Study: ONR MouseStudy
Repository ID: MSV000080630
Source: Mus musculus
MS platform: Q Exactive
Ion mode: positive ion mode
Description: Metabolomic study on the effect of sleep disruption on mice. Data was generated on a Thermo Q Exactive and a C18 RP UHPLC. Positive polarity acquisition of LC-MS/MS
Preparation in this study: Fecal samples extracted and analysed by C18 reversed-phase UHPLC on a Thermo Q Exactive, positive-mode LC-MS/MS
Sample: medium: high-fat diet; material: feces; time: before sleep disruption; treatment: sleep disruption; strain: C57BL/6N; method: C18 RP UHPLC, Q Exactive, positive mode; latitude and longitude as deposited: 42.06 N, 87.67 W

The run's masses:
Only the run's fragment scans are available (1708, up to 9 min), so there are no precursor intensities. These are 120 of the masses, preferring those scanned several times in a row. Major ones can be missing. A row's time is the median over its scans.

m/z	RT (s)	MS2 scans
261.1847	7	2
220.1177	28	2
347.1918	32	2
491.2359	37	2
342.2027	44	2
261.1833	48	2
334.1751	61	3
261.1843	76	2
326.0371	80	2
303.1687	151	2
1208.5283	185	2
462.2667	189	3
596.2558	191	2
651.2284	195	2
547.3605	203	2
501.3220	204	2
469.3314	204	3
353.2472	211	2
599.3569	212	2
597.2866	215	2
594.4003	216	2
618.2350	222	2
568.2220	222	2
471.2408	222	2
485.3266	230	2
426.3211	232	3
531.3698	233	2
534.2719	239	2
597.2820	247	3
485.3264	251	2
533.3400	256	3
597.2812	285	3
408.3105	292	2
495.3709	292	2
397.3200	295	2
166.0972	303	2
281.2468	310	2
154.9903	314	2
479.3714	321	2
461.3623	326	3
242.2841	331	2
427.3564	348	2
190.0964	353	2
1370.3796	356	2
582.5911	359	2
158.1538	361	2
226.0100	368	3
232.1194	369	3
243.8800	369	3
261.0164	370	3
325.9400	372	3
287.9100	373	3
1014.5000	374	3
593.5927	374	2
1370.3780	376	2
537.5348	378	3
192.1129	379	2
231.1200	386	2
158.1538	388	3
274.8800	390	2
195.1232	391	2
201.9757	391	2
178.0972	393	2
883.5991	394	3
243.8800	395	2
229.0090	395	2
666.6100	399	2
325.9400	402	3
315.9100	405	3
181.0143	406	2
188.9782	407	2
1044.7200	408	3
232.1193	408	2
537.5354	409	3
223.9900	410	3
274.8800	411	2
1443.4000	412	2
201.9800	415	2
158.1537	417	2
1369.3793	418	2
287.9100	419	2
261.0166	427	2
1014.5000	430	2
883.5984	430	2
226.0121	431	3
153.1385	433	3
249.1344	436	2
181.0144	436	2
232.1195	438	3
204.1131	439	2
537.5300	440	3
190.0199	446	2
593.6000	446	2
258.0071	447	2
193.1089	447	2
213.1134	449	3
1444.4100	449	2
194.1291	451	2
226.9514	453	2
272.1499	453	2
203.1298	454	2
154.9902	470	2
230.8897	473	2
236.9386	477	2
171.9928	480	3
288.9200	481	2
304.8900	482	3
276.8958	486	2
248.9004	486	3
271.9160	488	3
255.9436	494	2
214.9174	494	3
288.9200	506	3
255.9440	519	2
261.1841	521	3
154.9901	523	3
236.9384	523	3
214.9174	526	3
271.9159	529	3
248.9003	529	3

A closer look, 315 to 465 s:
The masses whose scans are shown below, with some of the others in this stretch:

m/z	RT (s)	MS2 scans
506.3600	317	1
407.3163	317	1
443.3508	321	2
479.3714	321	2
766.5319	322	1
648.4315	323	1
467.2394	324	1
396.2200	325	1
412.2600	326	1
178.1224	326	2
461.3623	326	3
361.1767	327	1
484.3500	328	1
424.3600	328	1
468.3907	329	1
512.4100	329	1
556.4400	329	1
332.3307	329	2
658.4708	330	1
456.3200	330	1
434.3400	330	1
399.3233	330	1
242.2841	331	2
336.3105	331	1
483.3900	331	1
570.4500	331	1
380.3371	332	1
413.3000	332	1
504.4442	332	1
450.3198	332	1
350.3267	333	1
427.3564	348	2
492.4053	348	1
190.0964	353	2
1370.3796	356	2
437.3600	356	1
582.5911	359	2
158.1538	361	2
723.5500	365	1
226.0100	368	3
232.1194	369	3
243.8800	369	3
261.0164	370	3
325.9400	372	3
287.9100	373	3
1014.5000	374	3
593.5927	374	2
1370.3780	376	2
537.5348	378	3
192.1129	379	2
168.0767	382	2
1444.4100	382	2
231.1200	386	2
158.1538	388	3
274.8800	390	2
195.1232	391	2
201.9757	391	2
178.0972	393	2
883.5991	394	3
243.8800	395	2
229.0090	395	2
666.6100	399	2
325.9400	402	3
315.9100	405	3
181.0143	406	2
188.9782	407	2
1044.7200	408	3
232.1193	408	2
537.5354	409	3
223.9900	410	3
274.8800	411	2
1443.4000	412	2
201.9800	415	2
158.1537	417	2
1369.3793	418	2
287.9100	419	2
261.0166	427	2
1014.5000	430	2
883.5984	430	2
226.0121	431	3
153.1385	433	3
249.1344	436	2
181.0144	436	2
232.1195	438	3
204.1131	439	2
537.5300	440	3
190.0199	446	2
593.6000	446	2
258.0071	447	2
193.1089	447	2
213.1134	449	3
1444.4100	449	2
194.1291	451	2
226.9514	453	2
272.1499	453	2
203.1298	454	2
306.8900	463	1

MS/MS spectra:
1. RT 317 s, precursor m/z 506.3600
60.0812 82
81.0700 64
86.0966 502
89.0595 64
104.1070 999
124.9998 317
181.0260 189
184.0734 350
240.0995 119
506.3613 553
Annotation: C26H53NO6P+; most likely C26H52NO6P as [M+H]+. No structure assigned. Class: Glycerophospholipids.
Peaks: m/z 60.0812 C3H10N+; m/z 81.0700 C6H9+; m/z 86.0966 C5H12N+; m/z 104.1070 C5H14NO+; m/z 124.9998 C2H6O4P+; m/z 181.0260 C5H10O5P+; m/z 184.0734 C5H15NO4P+; m/z 240.0995 C8H19NO5P+; m/z 506.3613 precursor

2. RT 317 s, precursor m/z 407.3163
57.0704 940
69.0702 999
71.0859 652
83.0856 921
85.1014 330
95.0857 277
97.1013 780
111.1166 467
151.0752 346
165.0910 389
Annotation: Tentative composition C25H43O4+.
Peaks: m/z 57.0704 C4H9+; m/z 69.0702 C5H9+; m/z 71.0859 C5H11+; m/z 83.0856 C6H11+; m/z 85.1014 C6H13+; m/z 95.0857 C7H11+; m/z 97.1013 C7H13+; m/z 111.1166 C8H15+; m/z 151.0752 C9H11O2+; m/z 165.0910 C10H13O2+

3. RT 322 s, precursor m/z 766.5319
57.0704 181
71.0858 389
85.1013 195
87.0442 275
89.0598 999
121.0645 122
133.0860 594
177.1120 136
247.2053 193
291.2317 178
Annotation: [M+NH4]+ of C39H72O13; a weak lead is CCCCCCCCCc1ccc(OCCOCCOCCOCCOCCOCCOCCOCCOCCOCCOCCOCCO)cc1 or something close to it. Class: Phenol ethers.
Peaks: m/z 57.0704 C4H9+; m/z 71.0858 C5H11+; m/z 85.1013 C6H13+; m/z 87.0442 C4H7O2+; m/z 89.0598 C4H9O2+; m/z 121.0645 C8H9O+; m/z 133.0860 C6H13O3+; m/z 177.1120 C8H17O4+; m/z 247.2053 C17H27O+; m/z 291.2317 C19H31O2+
Chance of each structure for C39H72O13 [M+NH4]+: 0.34 CCCCCCCCCc1ccc(OCCOCCOCCOCCOCCOCCOCCOCCOCCOCCOCCOCCO)cc1; 0.10 CCCCCCC(C)(C)c1ccc(OCCOCCOCCOCCOCCOCCOCCOCCOCCOCCOCCOCCO)cc1; 0.06 CCC(C)CCC(CC)c1ccc(OCCOCCOCCOCCOCCOCCOCCOCCOCCOCCOCCOCCO)cc1; 0.03 CCCCC(CCCC)c1ccc(OCCOCCOCCOCCOCCOCCOCCOCCOCCOCCOCCOCCO)cc1; 0.47 other

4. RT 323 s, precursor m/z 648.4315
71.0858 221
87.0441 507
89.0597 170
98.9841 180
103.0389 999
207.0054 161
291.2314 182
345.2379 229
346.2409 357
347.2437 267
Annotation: C33H62NO11+; most likely C33H58O11 as [M+NH4]+. No structure assigned.
Peaks: m/z 71.0858 C5H11+; m/z 87.0441 C4H7O2+; m/z 89.0597 C4H9O2+; m/z 103.0389 C4H7O3+; m/z 291.2314 C19H31O2+; m/z 347.2437 C18H35O6+
Chance of each structure for C33H58O11 [M+NH4]+: 0.19 CCCCCCCCCc1ccc(OCCOCCOCCOCCOCCOCCOCCOCCOCC(=O)O)cc1 (in silico); 0.06 CCC(C)CCC(CC)c1ccc(OCCOCCOCCOCCOCCOCCOCCOCCOCC(=O)O)cc1; 0.75 other

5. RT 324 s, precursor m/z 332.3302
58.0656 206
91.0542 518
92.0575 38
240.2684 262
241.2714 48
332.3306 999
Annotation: [M]+ of C23H42N; probably Benzyl-dimethyl-tetradecylammonium, CCCCCCCCCCCCCC[N+](C)(C)Cc1ccccc1 or a near isomer. Class: Benzene and substituted derivatives.
Peaks: m/z 58.0656 C3H8N+; m/z 91.0542 C7H7+; m/z 240.2684 C16H34N+; m/z 332.3306 precursor

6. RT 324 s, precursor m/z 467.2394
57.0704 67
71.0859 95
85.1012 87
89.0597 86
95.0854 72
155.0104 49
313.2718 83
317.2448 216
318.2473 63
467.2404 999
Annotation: Low-mass fragments fit 95.0854 C7H11+, 89.0597 C4H9O2+, 85.1012 C6H13+, 71.0859 C5H11+, 57.0704 C4H9+. Commonly read as 89.0597 (polyethylene glycol unit), though other structures fit. No confident formula. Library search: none.

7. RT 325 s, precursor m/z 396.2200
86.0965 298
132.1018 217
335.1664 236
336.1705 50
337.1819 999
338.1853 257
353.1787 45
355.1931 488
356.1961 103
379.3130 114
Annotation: Tentative formulas, best first: C21H34NO4S+ 0.69. If right, neutral C21H33NO4S, [M+H]+. Under C21H34NO4S+: assigned ions: 355.1931 C19H31O4S+, 353.1787 C19H29O4S+, 337.1819 C19H29O3S+, 335.1664 C19H27O3S+, 132.1018 C6H14NO2+, 86.0965 C5H12N+. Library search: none.

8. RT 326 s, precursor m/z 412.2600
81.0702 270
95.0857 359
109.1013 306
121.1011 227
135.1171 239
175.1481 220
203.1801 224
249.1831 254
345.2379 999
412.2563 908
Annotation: Low-mass fragments fit 135.1171 C10H15+, 121.1011 C9H13+, 109.1013 C8H13+, 95.0857 C7H11+, 81.0702 C6H9+. No confident formula. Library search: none.

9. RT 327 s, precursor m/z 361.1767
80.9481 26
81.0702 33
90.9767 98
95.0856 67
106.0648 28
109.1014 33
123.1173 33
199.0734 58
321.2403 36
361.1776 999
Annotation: Tentative composition C19H30KO4+. Another ion of the same compound would help confirm this.
Peaks: m/z 81.0702 C6H9+; m/z 95.0856 C7H11+; m/z 109.1014 C8H13+; m/z 123.1173 C9H15+; m/z 199.0734 C8H16KO3+; m/z 361.1776 precursor

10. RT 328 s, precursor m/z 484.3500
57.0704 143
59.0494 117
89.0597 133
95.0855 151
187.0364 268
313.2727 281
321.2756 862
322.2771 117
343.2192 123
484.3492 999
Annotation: Low-mass fragments fit 95.0855 C7H11+, 89.0597 C4H9O2+, 59.0494 C3H7O+, 57.0704 C4H9+. Commonly read as 89.0597 (polyethylene glycol unit), though other structures fit. No confident formula. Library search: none.

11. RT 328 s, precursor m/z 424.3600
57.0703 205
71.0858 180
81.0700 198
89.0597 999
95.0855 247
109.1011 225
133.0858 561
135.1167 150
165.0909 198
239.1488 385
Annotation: [M+NH4]+ of C22H46O6; probably Laureth-5, CCCCCCCCCCCCOCCOCCOCCOCCOCCO or a near isomer. Class: Organooxygen compounds.
Peaks: m/z 57.0703 C4H9+; m/z 71.0858 C5H11+; m/z 81.0700 C6H9+; m/z 95.0855 C7H11+; m/z 109.1011 C8H13+; m/z 135.1167 C10H15+; m/z 165.0909 C10H13O2+; m/z 239.1488 C10H23O6+
Chance of each structure for C22H46O6 [M+NH4]+: 0.18 Laureth-5, CCCCCCCCCCCCOCCOCCOCCOCCOCCO; 0.08 CCCCCCCCCCC(C)OCCOCCOCCOCCOCCO; 0.05 CCCCCCCCCC(CC)OCCOCCOCCOCCOCCO; 0.69 other

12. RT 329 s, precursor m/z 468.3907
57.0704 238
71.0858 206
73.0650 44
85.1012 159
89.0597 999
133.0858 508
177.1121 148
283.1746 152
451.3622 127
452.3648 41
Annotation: [M+NH4]+ of C24H50O7; a weak lead is Hexaethylene glycol monododecyl ether, CCCCCCCCCCCCOCCOCCOCCOCCOCCOCCO or something close to it. Class: Organooxygen compounds.
Peaks: m/z 57.0704 C4H9+; m/z 71.0858 C5H11+; m/z 73.0650 C4H9O+; m/z 85.1012 C6H13+; m/z 283.1746 C12H27O7+; m/z 451.3622 C24H51O7+

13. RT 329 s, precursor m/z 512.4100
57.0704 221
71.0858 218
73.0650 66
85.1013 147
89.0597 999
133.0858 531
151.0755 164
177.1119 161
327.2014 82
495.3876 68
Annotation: Formula C33H50O3 ([M+NH4]+), rings plus double bonds: 9. No structure assigned.
Peaks: m/z 57.0704 C4H9+; m/z 71.0858 C5H11+; m/z 73.0650 C4H9O+; m/z 85.1013 C6H13+; m/z 151.0755 C9H11O2+

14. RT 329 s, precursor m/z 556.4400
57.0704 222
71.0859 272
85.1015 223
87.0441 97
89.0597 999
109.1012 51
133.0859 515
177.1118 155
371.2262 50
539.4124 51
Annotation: [M+NH4]+ of C28H58O9; probably Octaethylene glycol monododecyl ether, CCCCCCCCCCCCOCCOCCOCCOCCOCCOCCOCCOCCO or a near isomer. Class: Organooxygen compounds.
Peaks: m/z 57.0704 C4H9+; m/z 71.0859 C5H11+; m/z 85.1015 C6H13+; m/z 87.0441 C4H7O2+; m/z 89.0597 C4H9O2+; m/z 109.1012 C8H13+; m/z 133.0859 C6H13O3+; m/z 177.1118 C8H17O4+; m/z 371.2262 C16H35O9+; m/z 539.4124 C28H59O9+

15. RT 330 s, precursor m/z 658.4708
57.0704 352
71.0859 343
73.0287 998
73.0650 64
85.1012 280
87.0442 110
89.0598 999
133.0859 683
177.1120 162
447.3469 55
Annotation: Tentative composition C32H68NO12+.
Peaks: m/z 57.0704 C4H9+; m/z 71.0859 C5H11+; m/z 73.0287 C3H5O2+; m/z 73.0650 C4H9O+; m/z 85.1012 C6H13+; m/z 87.0442 C4H7O2+; m/z 89.0598 C4H9O2+; m/z 133.0859 C6H13O3+; m/z 177.1120 C8H17O4+

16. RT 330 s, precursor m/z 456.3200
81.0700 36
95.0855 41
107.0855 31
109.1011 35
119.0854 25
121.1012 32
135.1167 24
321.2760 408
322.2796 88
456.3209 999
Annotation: Low-mass fragments fit 135.1167 C10H15+, 121.1012 C9H13+, 119.0854 C9H11+, 109.1011 C8H13+, 107.0855 C8H11+, 95.0855 C7H11+, 81.0700 C6H9+. No confident formula. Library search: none.

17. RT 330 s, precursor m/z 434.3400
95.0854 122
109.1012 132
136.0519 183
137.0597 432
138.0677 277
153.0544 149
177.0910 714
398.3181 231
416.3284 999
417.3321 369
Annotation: Precursor loses H2O to 416.3284, 2 H2O to 398.3181. Low-mass fragments fit 109.1012 C8H13+, 95.0854 C7H11+. Tentative formulas, best first: C25H44N3O3+ 0.44. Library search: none.

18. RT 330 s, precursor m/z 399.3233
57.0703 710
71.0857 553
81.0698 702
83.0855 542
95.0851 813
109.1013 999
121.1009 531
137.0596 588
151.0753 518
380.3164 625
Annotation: Tentative composition C27H43O2+. This scan alone may not settle the call.
Peaks: m/z 57.0703 C4H9+; m/z 71.0857 C5H11+; m/z 81.0698 C6H9+; m/z 83.0855 C6H11+; m/z 95.0851 C7H11+; m/z 109.1013 C8H13+; m/z 121.1009 C9H13+; m/z 137.0596 C8H9O2+; m/z 151.0753 C9H11O2+

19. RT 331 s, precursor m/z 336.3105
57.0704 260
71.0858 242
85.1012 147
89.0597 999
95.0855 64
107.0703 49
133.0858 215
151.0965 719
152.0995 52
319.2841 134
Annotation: [M+NH4]+ of C18H38O4; probably Triethylene Glycol Monododecyl Ether, CCCCCCCCCCCCOCCOCCOCCO or a near isomer.
Peaks: m/z 57.0704 C4H9+; m/z 71.0858 C5H11+; m/z 85.1012 C6H13+; m/z 95.0855 C7H11+; m/z 107.0703 C4H11O3+; m/z 151.0965 C6H15O4+; m/z 319.2841 C18H39O4+

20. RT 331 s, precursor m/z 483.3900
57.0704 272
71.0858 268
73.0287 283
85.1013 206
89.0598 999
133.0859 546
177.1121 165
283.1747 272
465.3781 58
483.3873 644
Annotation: Low-mass fragments fit 89.0598 C4H9O2+, 85.1013 C6H13+, 73.0287 C3H5O2+, 71.0858 C5H11+, 57.0704 C4H9+. Commonly read as 89.0598 (polyethylene glycol unit), though other structures fit. No confident formula. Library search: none.

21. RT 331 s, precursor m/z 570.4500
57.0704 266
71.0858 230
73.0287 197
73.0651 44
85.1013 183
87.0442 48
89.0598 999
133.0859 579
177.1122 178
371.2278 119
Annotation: Low-mass fragments fit 89.0598 C4H9O2+, 85.1013 C6H13+, 73.0287 C3H5O2+, 71.0858 C5H11+, 57.0704 C4H9+. Commonly read as 89.0598 (polyethylene glycol unit), though other structures fit. No confident formula. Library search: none. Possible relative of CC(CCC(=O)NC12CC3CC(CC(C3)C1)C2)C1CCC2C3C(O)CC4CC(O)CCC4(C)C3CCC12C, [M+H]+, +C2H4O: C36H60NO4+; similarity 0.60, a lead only.

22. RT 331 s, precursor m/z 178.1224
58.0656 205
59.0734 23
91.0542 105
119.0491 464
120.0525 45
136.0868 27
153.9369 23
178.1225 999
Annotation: Ion formula C11H16NO+; adduct and structure open. This scan alone may not settle the call.
Peaks: m/z 58.0656 C3H8N+; m/z 91.0542 C7H7+; m/z 119.0491 C8H7O+; m/z 178.1225 precursor
Chance of each structure for C11H16NO [M]+: 0.07 (2-formylphenyl)methyl-trimethylazanium, C[N+](C)(C)Cc1ccccc1C=O; 0.04 (3-formylphenyl)methyl-trimethylazanium, C[N+](C)(C)Cc1cccc(C=O)c1; 0.89 other

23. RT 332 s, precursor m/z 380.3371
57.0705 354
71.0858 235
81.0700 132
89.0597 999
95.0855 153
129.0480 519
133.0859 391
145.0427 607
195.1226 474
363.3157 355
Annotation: [M+NH4]+ of C20H42O5; probably 3,6,9,12-Tetraoxatetracosan-1-ol, CCCCCCCCCCCCOCCOCCOCCOCCO or a near isomer. Class: Organooxygen compounds. This scan alone may not settle the call.
Peaks: m/z 57.0705 C4H9+; m/z 71.0858 C5H11+; m/z 81.0700 C6H9+; m/z 95.0855 C7H11+; m/z 195.1226 C8H19O5+

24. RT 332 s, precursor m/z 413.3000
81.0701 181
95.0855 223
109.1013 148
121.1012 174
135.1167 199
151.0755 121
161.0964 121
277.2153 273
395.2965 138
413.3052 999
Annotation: Low-mass fragments fit 135.1167 C10H15+, 121.1012 C9H13+, 109.1013 C8H13+, 95.0855 C7H11+, 81.0701 C6H9+. Tentative formulas, best first: C22H41N2O5+ 0.38. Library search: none.

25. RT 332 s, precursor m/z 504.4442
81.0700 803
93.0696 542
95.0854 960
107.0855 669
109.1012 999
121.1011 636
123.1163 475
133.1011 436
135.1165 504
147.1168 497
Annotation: C32H58NO3+; most likely C32H54O3 as [M+NH4]+. No structure assigned.
Peaks: m/z 81.0700 C6H9+; m/z 93.0696 C7H9+; m/z 95.0854 C7H11+; m/z 107.0855 C8H11+; m/z 109.1012 C8H13+; m/z 121.1011 C9H13+; m/z 123.1163 C9H15+; m/z 133.1011 C10H13+; m/z 135.1165 C10H15+; m/z 147.1168 C11H15+

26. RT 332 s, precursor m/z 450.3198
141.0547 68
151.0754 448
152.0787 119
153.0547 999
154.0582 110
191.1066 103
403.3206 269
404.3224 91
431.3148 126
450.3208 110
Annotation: Tentative composition C24H45NNaO5+. Another ion of the same compound would help confirm this.
Peaks: m/z 141.0547 C7H9O3+; m/z 151.0754 C9H11O2+; m/z 153.0547 C8H9O3+; m/z 191.1066 C12H15O2+; m/z 450.3208 precursor

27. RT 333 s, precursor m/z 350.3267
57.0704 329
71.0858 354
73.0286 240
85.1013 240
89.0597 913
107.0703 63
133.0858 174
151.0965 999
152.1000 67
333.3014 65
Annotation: [M+NH4]+ of C19H40O4; a weak lead is 2-[2-(2-tridecoxyethoxy)ethoxy]ethanol, CCCCCCCCCCCCCOCCOCCOCCO or something close to it.
Peaks: m/z 57.0704 C4H9+; m/z 71.0858 C5H11+; m/z 73.0286 C3H5O2+; m/z 85.1013 C6H13+; m/z 107.0703 C4H11O3+; m/z 151.0965 C6H15O4+; m/z 333.3014 C19H41O4+

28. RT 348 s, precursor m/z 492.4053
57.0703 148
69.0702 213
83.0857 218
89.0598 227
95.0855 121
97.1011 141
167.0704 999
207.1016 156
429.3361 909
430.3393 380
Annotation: Ion formula C30H54NO4+; adduct and structure open.
Peaks: m/z 57.0703 C4H9+; m/z 69.0702 C5H9+; m/z 83.0857 C6H11+; m/z 95.0855 C7H11+; m/z 97.1011 C7H13+; m/z 167.0704 C9H11O3+; m/z 207.1016 C12H15O3+; m/z 429.3361 C28H45O3+

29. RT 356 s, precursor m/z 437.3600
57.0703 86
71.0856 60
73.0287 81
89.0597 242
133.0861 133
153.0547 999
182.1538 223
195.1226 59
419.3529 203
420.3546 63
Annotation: C27H49O4+; most likely C27H48O4 as [M+H]+. No structure assigned.
Peaks: m/z 57.0703 C4H9+; m/z 71.0856 C5H11+; m/z 73.0287 C3H5O2+; m/z 153.0547 C8H9O3+; m/z 419.3529 C27H47O3+

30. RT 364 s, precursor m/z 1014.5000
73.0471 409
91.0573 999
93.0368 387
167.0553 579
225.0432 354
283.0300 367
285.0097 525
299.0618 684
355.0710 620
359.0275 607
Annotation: Reads as siloxane background ion.

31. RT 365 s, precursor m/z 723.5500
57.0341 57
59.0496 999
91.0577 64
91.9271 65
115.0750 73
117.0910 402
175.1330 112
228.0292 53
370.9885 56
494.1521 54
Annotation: Low-mass fragments fit 59.0496 C3H7O+, 57.0341 C3H5O+. Tentative formulas, best first: C41H75N2O8+ 0.18. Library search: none.

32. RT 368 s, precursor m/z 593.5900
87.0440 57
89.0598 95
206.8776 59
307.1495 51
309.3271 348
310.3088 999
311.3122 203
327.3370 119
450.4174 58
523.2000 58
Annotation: Low-mass fragments fit 89.0598 C4H9O2+, 87.0440 C4H7O2+. No confident formula. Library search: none.

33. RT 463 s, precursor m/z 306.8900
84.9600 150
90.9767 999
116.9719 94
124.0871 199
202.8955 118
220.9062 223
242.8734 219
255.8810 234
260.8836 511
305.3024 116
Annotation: Reads as inorganic or metal-containing ion.

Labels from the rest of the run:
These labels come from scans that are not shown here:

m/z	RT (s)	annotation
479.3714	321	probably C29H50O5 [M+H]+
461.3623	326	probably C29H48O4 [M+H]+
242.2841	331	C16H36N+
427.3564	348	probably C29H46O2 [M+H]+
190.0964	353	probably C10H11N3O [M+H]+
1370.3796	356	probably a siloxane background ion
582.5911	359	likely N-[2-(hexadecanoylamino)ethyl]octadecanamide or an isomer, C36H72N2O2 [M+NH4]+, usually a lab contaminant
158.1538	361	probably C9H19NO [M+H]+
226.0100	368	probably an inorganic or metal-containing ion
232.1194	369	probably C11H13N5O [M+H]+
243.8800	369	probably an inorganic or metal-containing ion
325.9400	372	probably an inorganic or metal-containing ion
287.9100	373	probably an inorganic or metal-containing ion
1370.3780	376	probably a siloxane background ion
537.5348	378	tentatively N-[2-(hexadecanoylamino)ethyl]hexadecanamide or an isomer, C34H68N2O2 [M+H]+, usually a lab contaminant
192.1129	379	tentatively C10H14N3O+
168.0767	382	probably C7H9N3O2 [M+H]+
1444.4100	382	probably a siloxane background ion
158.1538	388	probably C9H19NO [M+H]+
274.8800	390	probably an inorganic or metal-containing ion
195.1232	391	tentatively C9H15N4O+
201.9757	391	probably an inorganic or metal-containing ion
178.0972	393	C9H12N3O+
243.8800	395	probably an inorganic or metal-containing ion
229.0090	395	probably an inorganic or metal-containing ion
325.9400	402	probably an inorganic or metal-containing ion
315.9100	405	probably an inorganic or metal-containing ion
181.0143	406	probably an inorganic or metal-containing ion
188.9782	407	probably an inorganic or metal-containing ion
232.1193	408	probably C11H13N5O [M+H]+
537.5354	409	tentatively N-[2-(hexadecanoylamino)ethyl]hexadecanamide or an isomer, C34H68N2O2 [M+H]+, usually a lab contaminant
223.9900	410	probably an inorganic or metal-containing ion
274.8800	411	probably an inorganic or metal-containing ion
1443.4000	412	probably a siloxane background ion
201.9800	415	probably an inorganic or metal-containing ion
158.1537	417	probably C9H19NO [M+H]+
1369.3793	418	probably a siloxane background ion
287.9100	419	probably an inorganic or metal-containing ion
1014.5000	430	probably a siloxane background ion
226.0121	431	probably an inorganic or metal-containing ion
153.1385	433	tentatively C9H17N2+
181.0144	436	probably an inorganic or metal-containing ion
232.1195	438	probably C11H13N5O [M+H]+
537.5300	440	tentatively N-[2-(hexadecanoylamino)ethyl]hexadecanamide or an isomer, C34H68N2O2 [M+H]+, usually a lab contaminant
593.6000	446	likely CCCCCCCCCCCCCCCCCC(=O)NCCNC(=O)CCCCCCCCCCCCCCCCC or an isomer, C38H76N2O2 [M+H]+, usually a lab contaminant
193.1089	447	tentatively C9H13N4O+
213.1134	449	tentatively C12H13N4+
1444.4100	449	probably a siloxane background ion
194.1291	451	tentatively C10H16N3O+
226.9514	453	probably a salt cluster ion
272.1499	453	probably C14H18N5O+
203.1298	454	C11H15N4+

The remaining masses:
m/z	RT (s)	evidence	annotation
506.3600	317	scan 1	probably C26H52NO6P [M+H]+
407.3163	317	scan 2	tentatively C25H43O4+
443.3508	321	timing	probably [M+H-2H2O]+ of the molecule that gives 479.3714 (C29H50O5)
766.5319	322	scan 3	tentatively CCCCCCCCCc1ccc(OCCOCCOCCOCCOCCOCCOCCOCCOCCOCCOCCOCCO)cc1 or an isomer, C39H72O13 [M+NH4]+, usually a lab contaminant
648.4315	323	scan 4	probably C33H58O11 [M+NH4]+
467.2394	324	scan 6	no label
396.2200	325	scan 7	no label
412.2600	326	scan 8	no label
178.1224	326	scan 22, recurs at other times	probably C11H16NO+ (perhaps background, or a peak's tail)
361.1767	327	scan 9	tentatively C19H30KO4+
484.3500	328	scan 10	no label
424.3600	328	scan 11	likely Laureth-5 or an isomer, C22H46O6 [M+NH4]+, usually a lab contaminant
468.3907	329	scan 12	tentatively Hexaethylene glycol monododecyl ether or an isomer, C24H50O7 [M+NH4]+, usually a lab contaminant
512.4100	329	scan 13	probably C33H50O3 [M+NH4]+
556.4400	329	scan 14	likely Octaethylene glycol monododecyl ether or an isomer, C28H58O9 [M+NH4]+, usually a lab contaminant
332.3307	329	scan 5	likely Benzyl-dimethyl-tetradecylammonium or an isomer, C23H42N [M]+, usually a lab contaminant
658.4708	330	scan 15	tentatively C32H68NO12+
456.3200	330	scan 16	no label
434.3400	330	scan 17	no label
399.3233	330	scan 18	tentatively C27H43O2+
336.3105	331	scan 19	likely Triethylene Glycol Monododecyl Ether or an isomer, C18H38O4 [M+NH4]+, usually a lab contaminant
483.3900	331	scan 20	no label
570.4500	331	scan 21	no label
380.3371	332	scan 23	likely 3,6,9,12-Tetraoxatetracosan-1-ol or an isomer, C20H42O5 [M+NH4]+, usually a lab contaminant
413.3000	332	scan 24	no label
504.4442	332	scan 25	probably C32H54O3 [M+NH4]+
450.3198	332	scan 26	tentatively C24H45NNaO5+
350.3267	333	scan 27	tentatively 2-[2-(2-tridecoxyethoxy)ethoxy]ethanol or an isomer, C19H40O4 [M+NH4]+, usually a lab contaminant
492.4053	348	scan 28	C30H54NO4+
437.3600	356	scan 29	probably C27H48O4 [M+H]+
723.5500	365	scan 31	no label
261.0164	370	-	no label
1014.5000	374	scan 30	probably a siloxane background ion
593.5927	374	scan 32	no label
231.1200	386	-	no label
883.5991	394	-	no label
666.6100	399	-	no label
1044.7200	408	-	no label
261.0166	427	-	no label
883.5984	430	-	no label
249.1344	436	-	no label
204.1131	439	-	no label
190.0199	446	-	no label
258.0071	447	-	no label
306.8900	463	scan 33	probably an inorganic or metal-containing ion

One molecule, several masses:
- At 321 s, 2 masses probably come from one molecule, C29H50O5: 479.3714 [M+H]+ and 443.3508 [M+H-2H2O]+.